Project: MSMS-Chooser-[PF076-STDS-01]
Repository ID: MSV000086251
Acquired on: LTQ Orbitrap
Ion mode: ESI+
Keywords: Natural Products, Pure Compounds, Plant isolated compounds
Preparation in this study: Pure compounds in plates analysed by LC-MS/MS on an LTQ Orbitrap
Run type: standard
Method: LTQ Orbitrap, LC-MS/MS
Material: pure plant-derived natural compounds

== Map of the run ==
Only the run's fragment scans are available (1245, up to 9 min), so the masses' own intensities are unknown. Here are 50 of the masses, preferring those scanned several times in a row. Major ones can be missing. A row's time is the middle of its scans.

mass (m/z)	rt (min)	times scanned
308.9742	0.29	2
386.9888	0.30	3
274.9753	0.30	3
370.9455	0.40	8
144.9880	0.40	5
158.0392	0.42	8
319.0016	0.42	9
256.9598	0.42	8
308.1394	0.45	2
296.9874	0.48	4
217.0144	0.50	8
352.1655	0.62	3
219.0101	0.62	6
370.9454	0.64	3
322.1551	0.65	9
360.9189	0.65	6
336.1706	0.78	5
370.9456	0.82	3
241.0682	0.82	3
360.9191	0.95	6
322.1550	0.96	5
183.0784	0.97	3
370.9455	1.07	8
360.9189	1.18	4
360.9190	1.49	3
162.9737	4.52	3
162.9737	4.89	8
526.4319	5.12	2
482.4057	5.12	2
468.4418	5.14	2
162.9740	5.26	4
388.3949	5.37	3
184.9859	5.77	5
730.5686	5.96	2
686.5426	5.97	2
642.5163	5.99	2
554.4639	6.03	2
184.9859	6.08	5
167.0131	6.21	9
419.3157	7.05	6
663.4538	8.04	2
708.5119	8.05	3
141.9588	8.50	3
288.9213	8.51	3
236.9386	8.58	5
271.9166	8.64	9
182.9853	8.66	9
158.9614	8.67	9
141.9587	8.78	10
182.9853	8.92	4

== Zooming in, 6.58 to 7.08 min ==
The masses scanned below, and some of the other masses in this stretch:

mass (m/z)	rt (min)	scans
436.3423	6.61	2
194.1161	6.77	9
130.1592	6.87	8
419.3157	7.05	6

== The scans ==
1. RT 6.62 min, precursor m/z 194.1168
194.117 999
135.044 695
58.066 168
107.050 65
Tentatively (4-carboxyphenyl)methyl-trimethylazanium, C[N+](C)(C)Cc1ccc(C(=O)O)cc1 (C11H16NO2, [M]+). Estimated probability 0.58.
Candidates for C11H16NO2 [M]+, with the chance of each: (4-carboxyphenyl)methyl-trimethylazanium, C[N+](C)(C)Cc1ccc(C(=O)O)cc1, p=58%; (3-carboxyphenyl)methyl-trimethylazanium, C[N+](C)(C)Cc1cccc(C(=O)O)c1, p=6%; none of these, p=36%
Peaks: 58.066 C3H8N+; 107.050 C7H7O+ (C4H9NO lost); 135.044 C8H7O2+ (C3H9N lost); 194.117 C11H16NO2+ (precursor)

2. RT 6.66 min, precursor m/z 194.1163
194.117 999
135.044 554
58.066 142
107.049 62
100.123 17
Tentatively (4-carboxyphenyl)methyl-trimethylazanium, C[N+](C)(C)Cc1ccc(C(=O)O)cc1 (C11H16NO2, [M]+). Estimated probability 0.58.
Candidates for C11H16NO2 [M]+, with the chance of each: (4-carboxyphenyl)methyl-trimethylazanium, C[N+](C)(C)Cc1ccc(C(=O)O)cc1, p=58%; (3-carboxyphenyl)methyl-trimethylazanium, C[N+](C)(C)Cc1cccc(C(=O)O)c1, p=6%; none of these, p=36%
Peaks: 58.066 C3H8N+; 107.049 C7H7O+ (C4H9NO lost); 135.044 C8H7O2+ (C3H9N lost); 194.117 C11H16NO2+ (precursor)

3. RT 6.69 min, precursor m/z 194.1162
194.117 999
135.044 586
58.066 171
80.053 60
Ion C11H16NO2+, likely [M]+ of C11H16NO2; structure open. This scan alone may not settle the call. Estimated probability 0.76.
Candidates for C11H16NO2 [M]+, with the chance of each: (4-carboxyphenyl)methyl-trimethylazanium, C[N+](C)(C)Cc1ccc(C(=O)O)cc1, p=46%; (3-carboxyphenyl)methyl-trimethylazanium, C[N+](C)(C)Cc1cccc(C(=O)O)c1, p=5%; none of these, p=49%
Peaks: 58.066 C3H8N+; 135.044 C8H7O2+ (C3H9N lost); 194.117 C11H16NO2+ (precursor)

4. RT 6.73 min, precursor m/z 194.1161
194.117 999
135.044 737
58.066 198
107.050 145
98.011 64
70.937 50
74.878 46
Tentatively (4-carboxyphenyl)methyl-trimethylazanium, C[N+](C)(C)Cc1ccc(C(=O)O)cc1 (C11H16NO2, [M]+). Estimated probability 0.57.
Candidates for C11H16NO2 [M]+, with the chance of each: (4-carboxyphenyl)methyl-trimethylazanium, C[N+](C)(C)Cc1ccc(C(=O)O)cc1, p=57%; (3-carboxyphenyl)methyl-trimethylazanium, C[N+](C)(C)Cc1cccc(C(=O)O)c1, p=6%; none of these, p=37%
Peaks: 58.066 C3H8N+; 107.050 C7H7O+ (C4H9NO lost); 135.044 C8H7O2+ (C3H9N lost); 194.117 C11H16NO2+ (precursor)

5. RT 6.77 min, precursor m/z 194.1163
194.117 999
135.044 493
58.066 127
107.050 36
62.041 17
Tentatively (4-carboxyphenyl)methyl-trimethylazanium, C[N+](C)(C)Cc1ccc(C(=O)O)cc1 (C11H16NO2, [M]+). Estimated probability 0.58.
Candidates for C11H16NO2 [M]+, with the chance of each: (4-carboxyphenyl)methyl-trimethylazanium, C[N+](C)(C)Cc1ccc(C(=O)O)cc1, p=58%; (3-carboxyphenyl)methyl-trimethylazanium, C[N+](C)(C)Cc1cccc(C(=O)O)c1, p=6%; none of these, p=36%
Peaks: 58.066 C3H8N+; 107.050 C7H7O+ (C4H9NO lost); 135.044 C8H7O2+ (C3H9N lost); 194.117 C11H16NO2+ (precursor)

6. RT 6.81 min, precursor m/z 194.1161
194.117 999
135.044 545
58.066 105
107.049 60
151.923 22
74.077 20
Tentative composition C11H16NO2+. Estimated probability 0.81.
Candidates for C11H15NO2 [M+H]+, with the chance of each: Butyl 4-aminobenzoate, CCCCOC(=O)c1ccc(N)cc1, p=14%; CNC(C)Cc1cccc(C(=O)O)c1 (in silico), p=3%; none of these, p=83%
Peaks: 58.066 C3H8N+; 107.049 C7H7O+ (C4H9NO lost); 135.044 C8H7O2+ (C3H9N lost); 194.117 C11H16NO2+ (precursor)

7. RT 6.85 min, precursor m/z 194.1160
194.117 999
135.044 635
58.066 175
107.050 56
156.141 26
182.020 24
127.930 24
Ion C11H16NO2+, likely [M+H]+ of C11H15NO2; structure open. Estimated probability 0.84.
Candidates for C11H15NO2 [M+H]+, with the chance of each: Butyl 4-aminobenzoate, CCCCOC(=O)c1ccc(N)cc1, p=28%; pentyl pyridine-4-carboxylate, CCCCCOC(=O)c1ccncc1, p=5%; none of these, p=67%
Peaks: 58.066 C3H8N+; 107.050 C7H7O+ (C4H9NO lost); 135.044 C8H7O2+ (C3H9N lost); 194.117 C11H16NO2+ (precursor)

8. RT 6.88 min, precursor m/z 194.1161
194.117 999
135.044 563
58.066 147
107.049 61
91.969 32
Tentative composition C11H16NO2+. Estimated probability 0.81.
Candidates for C11H15NO2 [M+H]+, with the chance of each: Butyl 4-aminobenzoate, CCCCOC(=O)c1ccc(N)cc1, p=14%; CNC(C)Cc1cccc(C(=O)O)c1 (in silico), p=3%; none of these, p=83%
Peaks: 58.066 C3H8N+; 107.049 C7H7O+ (C4H9NO lost); 135.044 C8H7O2+ (C3H9N lost); 194.117 C11H16NO2+ (precursor)

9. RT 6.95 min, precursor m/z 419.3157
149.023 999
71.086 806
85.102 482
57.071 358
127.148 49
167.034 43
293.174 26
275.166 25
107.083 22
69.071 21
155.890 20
Tentative formulas, best first: C26H43O4+, score 0.87. Under C26H43O4+: fragments: 167.034 C8H7O4+, 149.023 C8H5O3+, 127.148 C9H19+, 85.102 C6H13+, 71.086 C5H11+, 57.071 C4H9+. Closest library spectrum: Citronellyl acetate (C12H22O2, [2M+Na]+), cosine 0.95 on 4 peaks; too weak to name it. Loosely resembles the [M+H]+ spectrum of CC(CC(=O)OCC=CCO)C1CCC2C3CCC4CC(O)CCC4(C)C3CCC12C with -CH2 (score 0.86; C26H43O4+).

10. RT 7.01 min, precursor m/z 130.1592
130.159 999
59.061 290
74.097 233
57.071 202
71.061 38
Ion formula C8H20N+; adduct and structure open. Estimated probability 1.00. Class: Organonitrogen compounds.
Peaks: 57.071 C4H9+ (C4H11N lost); 74.097 C4H12N+ (C4H8 lost); 130.159 C8H20N+ (precursor)

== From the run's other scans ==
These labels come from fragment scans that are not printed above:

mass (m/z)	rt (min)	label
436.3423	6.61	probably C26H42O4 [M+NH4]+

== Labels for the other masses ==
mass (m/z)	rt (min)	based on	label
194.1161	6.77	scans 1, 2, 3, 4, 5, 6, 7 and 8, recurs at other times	tentatively (4-carboxyphenyl)methyl-trimethylazanium, C11H16NO2 [M]+, usually a lab contaminant (perhaps background, or a peak's tail)
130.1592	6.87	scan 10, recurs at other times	C8H20N+ (perhaps background, or a peak's tail)
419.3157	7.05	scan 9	not assigned